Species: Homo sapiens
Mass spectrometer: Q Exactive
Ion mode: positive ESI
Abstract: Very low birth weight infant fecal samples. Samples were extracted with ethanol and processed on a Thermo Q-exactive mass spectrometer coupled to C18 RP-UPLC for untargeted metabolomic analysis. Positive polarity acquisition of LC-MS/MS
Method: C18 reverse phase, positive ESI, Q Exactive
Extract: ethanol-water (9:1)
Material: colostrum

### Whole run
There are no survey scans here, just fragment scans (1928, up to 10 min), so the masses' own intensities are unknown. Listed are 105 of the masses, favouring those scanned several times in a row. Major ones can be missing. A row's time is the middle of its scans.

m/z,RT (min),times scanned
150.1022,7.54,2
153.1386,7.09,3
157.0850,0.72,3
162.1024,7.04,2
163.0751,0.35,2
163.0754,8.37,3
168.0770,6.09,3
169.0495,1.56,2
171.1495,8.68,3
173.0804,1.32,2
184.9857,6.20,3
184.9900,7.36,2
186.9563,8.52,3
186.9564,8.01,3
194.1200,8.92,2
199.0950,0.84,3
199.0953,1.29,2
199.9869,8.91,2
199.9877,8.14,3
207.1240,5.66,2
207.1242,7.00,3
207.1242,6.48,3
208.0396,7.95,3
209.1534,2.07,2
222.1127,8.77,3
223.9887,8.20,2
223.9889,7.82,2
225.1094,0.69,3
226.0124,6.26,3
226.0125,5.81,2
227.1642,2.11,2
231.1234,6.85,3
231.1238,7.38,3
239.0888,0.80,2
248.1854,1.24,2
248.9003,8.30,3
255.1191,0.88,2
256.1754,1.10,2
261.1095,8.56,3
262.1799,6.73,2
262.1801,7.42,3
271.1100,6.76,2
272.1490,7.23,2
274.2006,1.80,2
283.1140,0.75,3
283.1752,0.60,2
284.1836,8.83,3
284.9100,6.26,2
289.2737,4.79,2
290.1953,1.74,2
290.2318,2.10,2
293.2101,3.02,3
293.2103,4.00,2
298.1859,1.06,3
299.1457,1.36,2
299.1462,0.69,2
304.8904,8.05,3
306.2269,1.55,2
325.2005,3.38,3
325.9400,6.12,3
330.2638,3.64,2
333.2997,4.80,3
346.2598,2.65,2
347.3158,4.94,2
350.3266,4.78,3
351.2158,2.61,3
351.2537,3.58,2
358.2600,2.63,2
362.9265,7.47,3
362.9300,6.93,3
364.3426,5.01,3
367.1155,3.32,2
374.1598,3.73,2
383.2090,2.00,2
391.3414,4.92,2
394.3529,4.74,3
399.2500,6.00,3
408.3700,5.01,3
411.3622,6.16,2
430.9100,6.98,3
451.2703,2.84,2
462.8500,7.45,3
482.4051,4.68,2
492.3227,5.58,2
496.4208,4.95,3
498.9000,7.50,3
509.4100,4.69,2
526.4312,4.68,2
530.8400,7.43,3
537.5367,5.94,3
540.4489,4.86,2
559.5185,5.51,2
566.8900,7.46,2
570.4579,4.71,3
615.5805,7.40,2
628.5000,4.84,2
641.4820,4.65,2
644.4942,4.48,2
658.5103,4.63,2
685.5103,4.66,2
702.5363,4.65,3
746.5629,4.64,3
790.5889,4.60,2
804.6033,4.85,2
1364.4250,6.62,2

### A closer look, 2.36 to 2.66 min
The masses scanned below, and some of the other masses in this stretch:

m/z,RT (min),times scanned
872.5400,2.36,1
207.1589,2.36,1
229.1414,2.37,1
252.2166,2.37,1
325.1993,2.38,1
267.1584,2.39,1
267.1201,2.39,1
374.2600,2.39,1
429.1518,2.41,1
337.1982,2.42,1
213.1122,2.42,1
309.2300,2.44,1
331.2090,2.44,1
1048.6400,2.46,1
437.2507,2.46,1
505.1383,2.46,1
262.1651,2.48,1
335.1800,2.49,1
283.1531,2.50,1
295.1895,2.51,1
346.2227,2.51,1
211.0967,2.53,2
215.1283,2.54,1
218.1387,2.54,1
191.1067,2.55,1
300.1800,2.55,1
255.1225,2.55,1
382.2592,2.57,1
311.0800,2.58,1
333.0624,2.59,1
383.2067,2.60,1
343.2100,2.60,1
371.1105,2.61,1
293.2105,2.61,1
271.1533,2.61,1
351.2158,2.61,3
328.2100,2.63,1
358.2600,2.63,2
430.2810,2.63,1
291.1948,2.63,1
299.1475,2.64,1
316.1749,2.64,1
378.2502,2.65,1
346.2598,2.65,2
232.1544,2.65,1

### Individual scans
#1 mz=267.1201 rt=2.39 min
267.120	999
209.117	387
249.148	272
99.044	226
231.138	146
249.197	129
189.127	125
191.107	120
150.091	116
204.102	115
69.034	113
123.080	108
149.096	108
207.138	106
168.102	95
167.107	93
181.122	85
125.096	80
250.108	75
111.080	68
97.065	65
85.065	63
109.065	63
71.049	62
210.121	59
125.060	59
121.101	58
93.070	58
Likely formula C12H20O5 ([M+Na]+, ion C12H20NaO5+). Estimated probability 0.84.
Peak formulas, by exact mass: 267.120 precursor; 209.117 C12H17O3+; 191.107 C12H15O2+; 181.122 C11H17O2+; 167.107 C10H15O2+; 149.096 C10H13O+; 125.096 C8H13O+; 125.060 C7H9O2+; 123.080 C8H11O+; 121.101 C9H13+; 111.080 C7H11O+; 109.065 C7H9O+; 99.044 C5H7O2+; 97.065 C6H9O+; 93.070 C7H9+; 85.065 C5H9O+; 71.049 C4H7O+; 69.034 C4H5O+

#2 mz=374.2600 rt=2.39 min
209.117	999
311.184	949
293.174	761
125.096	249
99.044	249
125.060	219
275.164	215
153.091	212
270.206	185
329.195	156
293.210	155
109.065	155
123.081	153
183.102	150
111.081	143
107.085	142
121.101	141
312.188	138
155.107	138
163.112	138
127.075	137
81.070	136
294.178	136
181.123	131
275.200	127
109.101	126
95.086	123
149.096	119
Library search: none. No formula scored well. Fragments with one fitting formula: 127.075 C7H11O2+, 125.060 C7H9O2+, 123.081 C8H11O+, 121.101 C9H13+, 111.081 C7H11O+, 109.101 C8H13+, 107.085 C8H11+, 95.086 C7H11+, 81.070 C6H9+.

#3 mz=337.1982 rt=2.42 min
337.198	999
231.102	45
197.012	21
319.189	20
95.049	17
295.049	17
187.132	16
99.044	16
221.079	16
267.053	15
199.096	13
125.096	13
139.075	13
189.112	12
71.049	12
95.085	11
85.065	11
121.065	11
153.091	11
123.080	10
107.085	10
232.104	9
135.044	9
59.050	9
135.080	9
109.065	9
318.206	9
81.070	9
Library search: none. No formula scored well. Precursor loses H2O to 319.189. Fragments with one fitting formula: 107.085 C8H11+, 95.085 C7H11+, 81.070 C6H9+, 71.049 C4H7O+, 59.050 C3H7O+.

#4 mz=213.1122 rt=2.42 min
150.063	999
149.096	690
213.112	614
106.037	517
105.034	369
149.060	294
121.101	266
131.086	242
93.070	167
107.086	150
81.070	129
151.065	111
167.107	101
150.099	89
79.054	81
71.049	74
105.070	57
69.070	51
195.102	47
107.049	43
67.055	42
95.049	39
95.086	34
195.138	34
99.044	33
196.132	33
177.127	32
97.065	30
Likely formula C11H16O4 ([M+H]+, ion C11H17O4+). Estimated probability 0.82.
Peak formulas, by exact mass: 213.112 precursor; 195.102 C11H15O3+; 167.107 C10H15O2+; 149.096 C10H13O+; 149.060 C9H9O2+; 131.086 C10H11+; 121.101 C9H13+; 107.086 C8H11+; 107.049 C7H7O+; 105.070 C8H9+; 105.034 C7H5O+; 93.070 C7H9+; 81.070 C6H9+; 79.054 C6H7+; 71.049 C4H7O+; 69.070 C5H9+; 67.055 C5H7+

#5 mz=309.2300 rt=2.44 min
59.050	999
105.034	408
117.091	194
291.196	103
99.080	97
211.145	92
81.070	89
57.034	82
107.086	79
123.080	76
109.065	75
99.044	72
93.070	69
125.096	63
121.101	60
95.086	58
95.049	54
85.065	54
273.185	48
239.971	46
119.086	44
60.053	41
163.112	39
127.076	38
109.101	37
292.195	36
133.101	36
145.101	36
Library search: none. No formula scored well. Fragments with one fitting formula: 121.101 C9H13+, 109.065 C7H9O+, 107.086 C8H11+, 95.086 C7H11+, 95.049 C6H7O+, 93.070 C7H9+, 85.065 C5H9O+, 81.070 C6H9+, 59.050 C3H7O+, 57.034 C3H5O+.

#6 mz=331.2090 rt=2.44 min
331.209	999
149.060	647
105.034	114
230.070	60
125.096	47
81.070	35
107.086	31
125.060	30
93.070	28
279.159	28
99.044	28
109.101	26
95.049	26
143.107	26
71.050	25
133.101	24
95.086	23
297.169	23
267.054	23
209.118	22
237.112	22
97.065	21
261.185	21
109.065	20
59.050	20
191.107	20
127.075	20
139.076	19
Best ion formula, uncertain: C15H32NaO6+. Another ion of the same compound would help confirm this.

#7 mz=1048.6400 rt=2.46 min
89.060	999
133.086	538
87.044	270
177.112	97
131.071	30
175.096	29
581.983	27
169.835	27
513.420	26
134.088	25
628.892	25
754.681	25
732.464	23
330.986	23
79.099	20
Tentatively OCCOCCOCCOCCOCCOCCOCCOCCOCCOCCOCCOCCOCCOCCOCCOCCOCCOCCOCCOCCOCCOCCOCCO (C46H94O24, [M+NH4]+). Estimated probability 0.66.
Peak formulas, by exact mass: 177.112 C8H17O4+; 133.086 C6H13O3+; 89.060 C4H9O2+; 87.044 C4H7O2+
Ranked candidates for C46H94O24 [M+NH4]+: OCCOCCOCCOCCOCCOCCOCCOCCOCCOCCOCCOCCOCCOCCOCCOCCOCCOCCOCCOCCOCCOCCOCCO, p=66%; something else, p=34%

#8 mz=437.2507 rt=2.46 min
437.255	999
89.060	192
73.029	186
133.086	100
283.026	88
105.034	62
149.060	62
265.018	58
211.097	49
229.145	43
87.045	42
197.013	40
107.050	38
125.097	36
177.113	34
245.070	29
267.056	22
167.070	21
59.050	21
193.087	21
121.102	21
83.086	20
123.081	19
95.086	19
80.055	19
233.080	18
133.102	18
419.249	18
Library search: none. No formula scored well. Fragments with one fitting formula: 133.102 C10H13+, 125.097 C8H13O+, 123.081 C8H11O+, 121.102 C9H13+, 107.050 C7H7O+, 95.086 C7H11+, 89.060 C4H9O2+, 87.045 C4H7O2+, 83.086 C6H11+, 73.029 C3H5O2+, 59.050 C3H7O+.

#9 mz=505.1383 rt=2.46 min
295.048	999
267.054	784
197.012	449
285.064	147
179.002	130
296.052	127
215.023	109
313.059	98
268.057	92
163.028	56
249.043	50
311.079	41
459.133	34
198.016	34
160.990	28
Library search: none. Formula candidates: C22H25N4O8S+ 0.14; C21H29O12S+ 0.12.

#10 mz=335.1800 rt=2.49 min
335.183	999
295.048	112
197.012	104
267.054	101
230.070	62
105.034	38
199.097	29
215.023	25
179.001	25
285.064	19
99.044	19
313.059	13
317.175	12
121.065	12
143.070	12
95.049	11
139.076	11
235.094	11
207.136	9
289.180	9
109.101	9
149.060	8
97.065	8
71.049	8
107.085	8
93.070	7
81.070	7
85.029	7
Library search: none. No formula scored well. Fragments with one fitting formula: 109.101 C8H13+, 107.085 C8H11+, 93.070 C7H9+, 85.029 C4H5O2+, 81.070 C6H9+, 71.049 C4H7O+.

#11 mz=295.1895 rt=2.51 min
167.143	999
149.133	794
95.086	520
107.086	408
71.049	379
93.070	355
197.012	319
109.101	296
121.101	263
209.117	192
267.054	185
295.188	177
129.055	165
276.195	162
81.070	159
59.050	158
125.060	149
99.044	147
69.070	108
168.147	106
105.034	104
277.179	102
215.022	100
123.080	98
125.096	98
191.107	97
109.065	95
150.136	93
Likely formula C17H26O4 ([M+H]+, ion C17H27O4+). Estimated probability 0.74.
Peak formulas, by exact mass: 295.188 precursor; 277.179 C17H25O3+; 209.117 C12H17O3+; 191.107 C12H15O2+; 167.143 C11H19O+; 149.133 C11H17+; 129.055 C6H9O3+; 125.096 C8H13O+; 125.060 C7H9O2+; 123.080 C8H11O+; 121.101 C9H13+; 109.101 C8H13+; 109.065 C7H9O+; 107.086 C8H11+; 105.034 C7H5O+; 99.044 C5H7O2+; 95.086 C7H11+; 93.070 C7H9+; 81.070 C6H9+; 71.049 C4H7O+; 69.070 C5H9+; 59.050 C3H7O+

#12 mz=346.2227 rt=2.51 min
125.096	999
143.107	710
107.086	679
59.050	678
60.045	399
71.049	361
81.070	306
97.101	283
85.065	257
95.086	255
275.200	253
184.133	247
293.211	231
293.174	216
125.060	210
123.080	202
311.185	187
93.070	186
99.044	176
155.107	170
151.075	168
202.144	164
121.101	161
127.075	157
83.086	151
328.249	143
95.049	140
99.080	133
Best ion formula, uncertain: C17H32NO6+. Estimated probability 0.88.
Peak formulas, by exact mass: 311.185 C17H27O5+; 293.174 C17H25O4+; 202.144 C10H20NO3+; 184.133 C10H18NO2+; 155.107 C9H15O2+; 151.075 C9H11O2+; 143.107 C8H15O2+; 127.075 C7H11O2+; 125.096 C8H13O+; 125.060 C7H9O2+; 123.080 C8H11O+; 121.101 C9H13+; 107.086 C8H11+; 99.080 C6H11O+; 99.044 C5H7O2+; 97.101 C7H13+; 95.086 C7H11+; 95.049 C6H7O+; 93.070 C7H9+; 85.065 C5H9O+; 83.086 C6H11+; 81.070 C6H9+; 71.049 C4H7O+; 59.050 C3H7O+

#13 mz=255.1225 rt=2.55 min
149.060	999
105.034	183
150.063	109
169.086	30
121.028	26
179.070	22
Likely 2-[2-(2-hydroxyethoxy)ethoxy]ethyl benzoate, O=C(OCCOCCOCCO)c1ccccc1 (C13H18O5, [M+H]+). Estimated probability 0.79.
Peak formulas, by exact mass: 149.060 C9H9O2+ (piece *CCOC(=O)c1ccccc1); 105.034 C7H5O+ benzoyl
Ranked candidates for C13H18O5 [M+H]+: 2-[2-(2-hydroxyethoxy)ethoxy]ethyl benzoate, O=C(OCCOCCOCCO)c1ccccc1, p=79%; something else, p=21%

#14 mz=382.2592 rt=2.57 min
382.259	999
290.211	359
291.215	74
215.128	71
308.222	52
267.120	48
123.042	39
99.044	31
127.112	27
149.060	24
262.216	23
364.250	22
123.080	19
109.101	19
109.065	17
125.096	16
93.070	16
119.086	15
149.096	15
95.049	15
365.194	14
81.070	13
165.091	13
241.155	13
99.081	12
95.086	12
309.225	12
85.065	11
Best ion formula, uncertain: C21H36NO5+. Estimated probability 0.73.
Peak formulas, by exact mass: 382.259 precursor; 364.250 C21H34NO4+; 308.222 C18H30NO3+; 290.211 C18H28NO2+; 262.216 C17H28NO+; 215.128 C11H19O4+; 149.096 C10H13O+; 149.060 C9H9O2+; 127.112 C8H15O+; 125.096 C8H13O+; 123.080 C8H11O+; 119.086 C9H11+; 109.101 C8H13+; 109.065 C7H9O+; 99.044 C5H7O2+; 95.049 C6H7O+; 93.070 C7H9+

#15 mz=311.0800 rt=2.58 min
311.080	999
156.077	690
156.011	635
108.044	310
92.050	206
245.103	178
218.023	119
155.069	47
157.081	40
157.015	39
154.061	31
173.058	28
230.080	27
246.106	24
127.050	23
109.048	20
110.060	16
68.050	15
[M+H]+, C12H14N4O4S, COc1cc(NS(=O)(=O)c2ccc(N)cc2)nc(OC)n1, Sulfadimethoxine [level 2] Alternative with the same formula: Sulfadoxine (COc1ncnc(NS(=O)(=O)c2ccc(N)cc2)c1OC).
Peak formulas, by exact mass: 311.080 precursor; 245.103 C12H13N4O2+; 218.023 C6H8N3O4S+; 156.077 C6H10N3O2+; 156.011 C6H6NO2S+; 154.061 C6H8N3O2+; 127.050 C5H7N2O2+; 110.060 C6H8NO+; 108.044 C6H6NO+; 92.050 C6H6N+

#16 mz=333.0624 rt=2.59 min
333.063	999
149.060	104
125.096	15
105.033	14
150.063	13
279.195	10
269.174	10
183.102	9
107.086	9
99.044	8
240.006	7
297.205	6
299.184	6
Elutes with scan 15, and the two masses fit one molecule, C12H14N4O4S, as [M+H]+ there and [M+Na]+ here. Tentatively Sulfadimethoxine, COc1cc(NS(=O)(=O)c2ccc(N)cc2)nc(OC)n1 (C12H14N4O4S, [M+Na]+). Another ion of the same compound would help confirm this. Estimated probability 0.64.
Peak formulas, by exact mass: 333.063 precursor; 240.006 C6H7N3NaO4S+; 149.060 C9H9O2+; 125.096 C8H13O+; 107.086 C8H11+; 105.033 C7H5O+; 99.044 C5H7O2+

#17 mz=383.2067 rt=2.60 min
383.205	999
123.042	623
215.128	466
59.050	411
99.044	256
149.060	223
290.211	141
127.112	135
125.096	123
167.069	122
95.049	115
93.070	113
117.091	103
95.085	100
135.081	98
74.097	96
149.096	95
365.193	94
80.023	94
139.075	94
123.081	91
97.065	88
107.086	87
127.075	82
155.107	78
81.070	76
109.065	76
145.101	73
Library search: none. No formula scored well. Fragments with one fitting formula: 145.101 C11H13+, 135.081 C9H11O+, 127.112 C8H15O+, 123.081 C8H11O+, 117.091 C6H13O2+, 107.086 C8H11+, 99.044 C5H7O2+, 95.085 C7H11+, 93.070 C7H9+, 81.070 C6H9+, 74.097 C4H12N+, 59.050 C3H7O+.

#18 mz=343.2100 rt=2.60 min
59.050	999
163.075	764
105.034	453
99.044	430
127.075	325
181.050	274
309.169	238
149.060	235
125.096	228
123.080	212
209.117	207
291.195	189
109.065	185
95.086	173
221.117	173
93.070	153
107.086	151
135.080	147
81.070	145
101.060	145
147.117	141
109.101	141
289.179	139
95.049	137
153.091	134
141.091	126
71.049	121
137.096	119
Best ion formula, uncertain: C18H31O6+. Estimated probability 0.78.
Peak formulas, by exact mass: 309.169 C17H25O5+; 289.179 C18H25O3+; 209.117 C12H17O3+; 181.050 C9H9O4+; 163.075 C10H11O2+; 153.091 C9H13O2+; 149.060 C9H9O2+; 147.117 C11H15+; 141.091 C8H13O2+; 137.096 C9H13O+; 135.080 C9H11O+; 127.075 C7H11O2+; 125.096 C8H13O+; 123.080 C8H11O+; 109.101 C8H13+; 109.065 C7H9O+; 107.086 C8H11+; 105.034 C7H5O+; 101.060 C5H9O2+; 99.044 C5H7O2+; 95.086 C7H11+; 95.049 C6H7O+; 93.070 C7H9+; 81.070 C6H9+; 71.049 C4H7O+; 59.050 C3H7O+

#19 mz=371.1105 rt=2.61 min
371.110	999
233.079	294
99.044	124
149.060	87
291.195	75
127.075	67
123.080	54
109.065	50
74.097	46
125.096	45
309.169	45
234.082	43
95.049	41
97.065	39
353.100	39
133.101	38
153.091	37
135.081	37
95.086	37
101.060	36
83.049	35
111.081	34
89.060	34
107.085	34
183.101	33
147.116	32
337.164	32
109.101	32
Likely formula C18H20O7 ([M+Na]+, ion C18H20NaO7+). Estimated probability 0.79.
Peak formulas, by exact mass: 371.110 precursor; 353.100 C18H18NaO6+; 233.079 C11H14NaO4+; 183.101 C10H15O3+; 153.091 C9H13O2+; 149.060 C9H9O2+; 147.116 C11H15+; 135.081 C9H11O+; 133.101 C10H13+; 127.075 C7H11O2+; 125.096 C8H13O+; 123.080 C8H11O+; 111.081 C7H11O+; 109.101 C8H13+; 109.065 C7H9O+; 107.085 C8H11+; 101.060 C5H9O2+; 99.044 C5H7O2+; 97.065 C6H9O+; 95.086 C7H11+; 95.049 C6H7O+; 89.060 C4H9O2+; 83.049 C5H7O+

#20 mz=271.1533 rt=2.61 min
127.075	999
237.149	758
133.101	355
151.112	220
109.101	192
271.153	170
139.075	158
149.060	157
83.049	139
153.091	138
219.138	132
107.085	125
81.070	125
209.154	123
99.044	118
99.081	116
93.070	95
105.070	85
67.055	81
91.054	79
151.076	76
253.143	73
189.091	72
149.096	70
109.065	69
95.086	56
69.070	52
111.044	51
Best ion formula, uncertain: C14H23O5+. This scan alone may not settle the call. Estimated probability 0.70.
Peak formulas, by exact mass: 271.153 precursor; 253.143 C14H21O4+; 209.154 C13H21O2+; 189.091 C12H13O2+; 153.091 C9H13O2+; 151.112 C10H15O+; 151.076 C9H11O2+; 149.096 C10H13O+; 149.060 C9H9O2+; 139.075 C8H11O2+; 133.101 C10H13+; 127.075 C7H11O2+; 111.044 C6H7O2+; 109.101 C8H13+; 109.065 C7H9O+; 107.085 C8H11+; 105.070 C8H9+; 99.081 C6H11O+; 99.044 C5H7O2+; 95.086 C7H11+; 93.070 C7H9+; 91.054 C7H7+; 83.049 C5H7O+; 81.070 C6H9+; 69.070 C5H9+; 67.055 C5H7+

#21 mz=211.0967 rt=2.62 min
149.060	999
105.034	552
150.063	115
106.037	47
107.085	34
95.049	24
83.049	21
[M+H]+ of C11H14O4; a weak lead is 2-(2-Hydroxyethoxy)ethyl benzoate, O=C(OCCOCCO)c1ccccc1 or something close to it. Estimated probability 0.52.
Peak formulas, by exact mass: 149.060 C9H9O2+; 105.034 C7H5O+
Ranked candidates for C11H14O4 [M+H]+: 2-(2-Hydroxyethoxy)ethyl benzoate, O=C(OCCOCCO)c1ccccc1, p=44%; something else, p=56%

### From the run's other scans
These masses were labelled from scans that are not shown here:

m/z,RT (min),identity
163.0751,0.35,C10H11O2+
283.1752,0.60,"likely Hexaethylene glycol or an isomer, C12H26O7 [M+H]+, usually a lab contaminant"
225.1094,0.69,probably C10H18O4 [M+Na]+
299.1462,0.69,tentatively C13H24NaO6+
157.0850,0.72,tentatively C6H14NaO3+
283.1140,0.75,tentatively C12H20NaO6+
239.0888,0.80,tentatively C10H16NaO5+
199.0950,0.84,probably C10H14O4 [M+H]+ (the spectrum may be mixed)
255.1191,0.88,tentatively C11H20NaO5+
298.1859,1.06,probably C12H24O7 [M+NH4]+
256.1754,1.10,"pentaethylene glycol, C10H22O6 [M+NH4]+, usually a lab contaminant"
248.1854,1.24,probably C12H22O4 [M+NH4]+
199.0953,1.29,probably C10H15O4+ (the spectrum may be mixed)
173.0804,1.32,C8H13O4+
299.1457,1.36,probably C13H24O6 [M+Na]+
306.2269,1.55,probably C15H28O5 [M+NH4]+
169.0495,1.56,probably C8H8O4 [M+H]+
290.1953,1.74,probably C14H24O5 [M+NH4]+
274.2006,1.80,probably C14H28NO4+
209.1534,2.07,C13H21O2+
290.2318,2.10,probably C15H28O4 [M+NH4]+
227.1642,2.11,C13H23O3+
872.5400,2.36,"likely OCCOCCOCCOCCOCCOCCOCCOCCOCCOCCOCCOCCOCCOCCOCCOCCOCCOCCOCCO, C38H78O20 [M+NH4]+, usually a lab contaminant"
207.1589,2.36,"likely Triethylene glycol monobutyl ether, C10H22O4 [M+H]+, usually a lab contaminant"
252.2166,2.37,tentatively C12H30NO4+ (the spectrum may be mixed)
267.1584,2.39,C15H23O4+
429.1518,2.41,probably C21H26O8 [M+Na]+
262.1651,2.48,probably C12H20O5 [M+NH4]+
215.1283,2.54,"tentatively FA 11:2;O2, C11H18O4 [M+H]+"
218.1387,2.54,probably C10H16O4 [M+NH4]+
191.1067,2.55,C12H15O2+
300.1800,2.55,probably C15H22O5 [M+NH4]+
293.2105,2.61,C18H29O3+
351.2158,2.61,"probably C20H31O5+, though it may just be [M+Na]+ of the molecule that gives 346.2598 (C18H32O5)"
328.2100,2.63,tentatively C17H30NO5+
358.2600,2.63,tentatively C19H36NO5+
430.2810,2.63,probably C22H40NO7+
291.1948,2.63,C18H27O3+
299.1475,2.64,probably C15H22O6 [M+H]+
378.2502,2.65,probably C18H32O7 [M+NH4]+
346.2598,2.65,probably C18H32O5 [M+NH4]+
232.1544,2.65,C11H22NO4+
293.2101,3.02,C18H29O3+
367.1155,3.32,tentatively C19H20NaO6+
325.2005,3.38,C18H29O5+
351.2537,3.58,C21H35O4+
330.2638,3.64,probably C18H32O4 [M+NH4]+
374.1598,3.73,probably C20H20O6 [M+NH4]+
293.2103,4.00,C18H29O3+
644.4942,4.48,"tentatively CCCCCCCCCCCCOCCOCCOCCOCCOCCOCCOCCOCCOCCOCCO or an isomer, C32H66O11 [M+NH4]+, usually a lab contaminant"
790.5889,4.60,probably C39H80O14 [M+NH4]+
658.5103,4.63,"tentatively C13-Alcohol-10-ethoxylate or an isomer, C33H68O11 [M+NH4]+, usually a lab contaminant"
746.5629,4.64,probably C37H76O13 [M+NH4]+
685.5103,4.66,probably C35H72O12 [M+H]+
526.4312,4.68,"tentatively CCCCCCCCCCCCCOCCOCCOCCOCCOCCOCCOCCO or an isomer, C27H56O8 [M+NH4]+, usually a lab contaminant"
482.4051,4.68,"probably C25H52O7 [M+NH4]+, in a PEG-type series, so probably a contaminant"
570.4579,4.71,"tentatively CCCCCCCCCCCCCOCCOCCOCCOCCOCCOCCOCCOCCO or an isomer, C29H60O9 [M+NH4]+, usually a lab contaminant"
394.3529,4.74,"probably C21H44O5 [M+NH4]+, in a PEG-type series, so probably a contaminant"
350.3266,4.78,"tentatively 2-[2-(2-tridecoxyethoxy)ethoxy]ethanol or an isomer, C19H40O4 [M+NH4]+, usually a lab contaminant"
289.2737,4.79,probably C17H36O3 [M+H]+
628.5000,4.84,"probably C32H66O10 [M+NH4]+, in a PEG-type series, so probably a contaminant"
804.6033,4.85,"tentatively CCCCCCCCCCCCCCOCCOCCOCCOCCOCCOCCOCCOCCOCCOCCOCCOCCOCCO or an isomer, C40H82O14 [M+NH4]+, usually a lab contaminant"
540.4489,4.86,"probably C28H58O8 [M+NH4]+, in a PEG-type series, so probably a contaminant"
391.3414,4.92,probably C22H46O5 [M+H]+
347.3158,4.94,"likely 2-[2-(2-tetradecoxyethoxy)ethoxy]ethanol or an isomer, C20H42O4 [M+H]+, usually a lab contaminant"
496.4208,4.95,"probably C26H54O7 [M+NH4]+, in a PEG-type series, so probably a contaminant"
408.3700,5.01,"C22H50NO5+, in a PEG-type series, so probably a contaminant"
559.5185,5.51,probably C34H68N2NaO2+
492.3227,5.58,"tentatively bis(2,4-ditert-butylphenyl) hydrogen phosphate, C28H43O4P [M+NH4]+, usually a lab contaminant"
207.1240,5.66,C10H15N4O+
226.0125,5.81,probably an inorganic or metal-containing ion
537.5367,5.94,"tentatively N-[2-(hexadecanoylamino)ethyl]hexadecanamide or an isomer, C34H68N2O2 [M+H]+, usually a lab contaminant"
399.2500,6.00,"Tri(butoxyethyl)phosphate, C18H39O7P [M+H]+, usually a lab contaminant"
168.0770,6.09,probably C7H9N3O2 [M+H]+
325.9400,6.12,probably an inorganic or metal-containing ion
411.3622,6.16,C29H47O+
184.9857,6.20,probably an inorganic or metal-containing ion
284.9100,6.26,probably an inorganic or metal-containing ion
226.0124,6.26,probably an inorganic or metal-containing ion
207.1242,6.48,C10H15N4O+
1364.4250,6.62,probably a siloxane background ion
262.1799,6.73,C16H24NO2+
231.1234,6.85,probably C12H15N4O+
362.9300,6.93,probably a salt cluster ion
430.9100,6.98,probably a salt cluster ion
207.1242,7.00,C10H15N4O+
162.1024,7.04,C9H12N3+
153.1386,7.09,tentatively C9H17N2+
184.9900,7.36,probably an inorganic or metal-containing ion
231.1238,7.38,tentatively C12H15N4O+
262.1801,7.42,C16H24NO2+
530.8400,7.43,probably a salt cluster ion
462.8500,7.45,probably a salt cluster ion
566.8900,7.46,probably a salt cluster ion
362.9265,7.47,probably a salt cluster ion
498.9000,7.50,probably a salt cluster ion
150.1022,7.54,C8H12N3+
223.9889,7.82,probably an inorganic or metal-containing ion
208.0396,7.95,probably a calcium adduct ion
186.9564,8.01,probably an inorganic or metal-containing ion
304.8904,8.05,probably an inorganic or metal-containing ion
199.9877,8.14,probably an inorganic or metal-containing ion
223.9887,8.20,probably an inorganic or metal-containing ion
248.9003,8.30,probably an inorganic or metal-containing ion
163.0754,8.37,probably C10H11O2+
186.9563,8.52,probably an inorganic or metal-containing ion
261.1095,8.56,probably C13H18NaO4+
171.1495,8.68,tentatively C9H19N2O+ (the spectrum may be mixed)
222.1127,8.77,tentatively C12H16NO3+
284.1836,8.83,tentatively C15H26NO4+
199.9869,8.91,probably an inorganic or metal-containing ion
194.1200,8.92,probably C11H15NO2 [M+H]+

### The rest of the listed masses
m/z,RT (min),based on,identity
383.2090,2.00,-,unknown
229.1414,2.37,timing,"probably [M+Na]+ of the molecule that gives 207.1589 (likely Triethylene glycol monobutyl ether), usually a lab contaminant"
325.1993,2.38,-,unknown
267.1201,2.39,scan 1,probably C12H20O5 [M+Na]+
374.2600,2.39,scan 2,unknown
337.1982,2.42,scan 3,unknown
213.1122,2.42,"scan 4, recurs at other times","probably C11H16O4 [M+H]+ (perhaps background, or a peak's tail)"
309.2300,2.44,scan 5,unknown
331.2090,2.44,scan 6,tentatively C15H32NaO6+
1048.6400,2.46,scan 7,"tentatively OCCOCCOCCOCCOCCOCCOCCOCCOCCOCCOCCOCCOCCOCCOCCOCCOCCOCCOCCOCCOCCOCCOCCO, C46H94O24 [M+NH4]+, usually a lab contaminant"
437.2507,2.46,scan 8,unknown
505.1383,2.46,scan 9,unknown
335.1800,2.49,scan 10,unknown
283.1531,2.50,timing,probably [M+H]+ of the molecule that gives 300.1800 (C15H22O5)
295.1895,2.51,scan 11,probably C17H26O4 [M+H]+
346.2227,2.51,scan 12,tentatively C17H32NO6+
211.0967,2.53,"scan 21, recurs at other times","tentatively 2-(2-Hydroxyethoxy)ethyl benzoate or an isomer, C11H14O4 [M+H]+, usually a lab contaminant (perhaps background, or a peak's tail)"
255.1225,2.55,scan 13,"likely 2-[2-(2-hydroxyethoxy)ethoxy]ethyl benzoate, C13H18O5 [M+H]+, usually a lab contaminant"
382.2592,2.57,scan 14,tentatively C21H36NO5+
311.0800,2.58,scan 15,"putatively Sulfadimethoxine or an isomer, C12H14N4O4S [M+H]+, often an added standard"
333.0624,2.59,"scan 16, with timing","probably [M+Na]+ of the molecule that gives 311.0800 (putatively Sulfadimethoxine or an isomer), often an added standard"
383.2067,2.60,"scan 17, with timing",probably [M+Na]+ of the molecule that gives 378.2502 (C18H32O7)
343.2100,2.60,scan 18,tentatively C18H31O6+
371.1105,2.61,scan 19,probably C18H20O7 [M+Na]+
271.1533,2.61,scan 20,tentatively C14H23O5+
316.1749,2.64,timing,probably [M+NH4]+ of the molecule that gives 299.1475 (C15H22O6)
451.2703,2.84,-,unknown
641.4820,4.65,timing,"probably [M+H]+ of the molecule that gives 658.5103 (tentatively C13-Alcohol-10-ethoxylate or an isomer), usually a lab contaminant"
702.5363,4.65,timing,probably [M+NH4]+ of the molecule that gives 685.5103 (C35H72O12)
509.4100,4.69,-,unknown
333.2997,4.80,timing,"probably [M+H]+ of the molecule that gives 350.3266 (tentatively 2-[2-(2-tridecoxyethoxy)ethoxy]ethanol or an isomer), usually a lab contaminant"
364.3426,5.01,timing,"probably [M+NH4]+ of the molecule that gives 347.3158 (likely 2-[2-(2-tetradecoxyethoxy)ethoxy]ethanol or an isomer), usually a lab contaminant"
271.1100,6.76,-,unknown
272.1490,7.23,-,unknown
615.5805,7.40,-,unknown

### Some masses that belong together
- At 2.36 min, 2 masses probably come from one molecule, likely Triethylene glycol monobutyl ether (C10H22O4), usually a lab contaminant: 207.1589 [M+H]+ and 229.1414 [M+Na]+.
- At 2.55 min, 2 masses probably come from one molecule, C15H22O5: 300.1800 [M+NH4]+ and 283.1531 [M+H]+.
- At 2.58 min, 2 masses probably come from one molecule, putatively Sulfadimethoxine or an isomer (C12H14N4O4S), often an added standard: 311.0800 [M+H]+ and 333.0624 [M+Na]+.
- At 2.64 min, 2 masses probably come from one molecule, C15H22O6: 299.1475 [M+H]+ and 316.1749 [M+NH4]+.
- At 2.65 min, 2 masses probably come from one molecule, C18H32O7: 378.2502 [M+NH4]+ and 383.2067 [M+Na]+.
- At 4.63 min, 2 masses probably come from one molecule, tentatively C13-Alcohol-10-ethoxylate or an isomer (C33H68O11), usually a lab contaminant: 658.5103 [M+NH4]+ and 641.4820 [M+H]+.
- At 4.66 min, 2 masses probably come from one molecule, C35H72O12: 685.5103 [M+H]+ and 702.5363 [M+NH4]+.
- At 4.78 min, 2 masses probably come from one molecule, tentatively 2-[2-(2-tridecoxyethoxy)ethoxy]ethanol or an isomer (C19H40O4), usually a lab contaminant: 350.3266 [M+NH4]+ and 333.2997 [M+H]+.
- At 4.94 min, 2 masses probably come from one molecule, likely 2-[2-(2-tetradecoxyethoxy)ethoxy]ethanol or an isomer (C20H42O4), usually a lab contaminant: 347.3158 [M+H]+ and 364.3426 [M+NH4]+.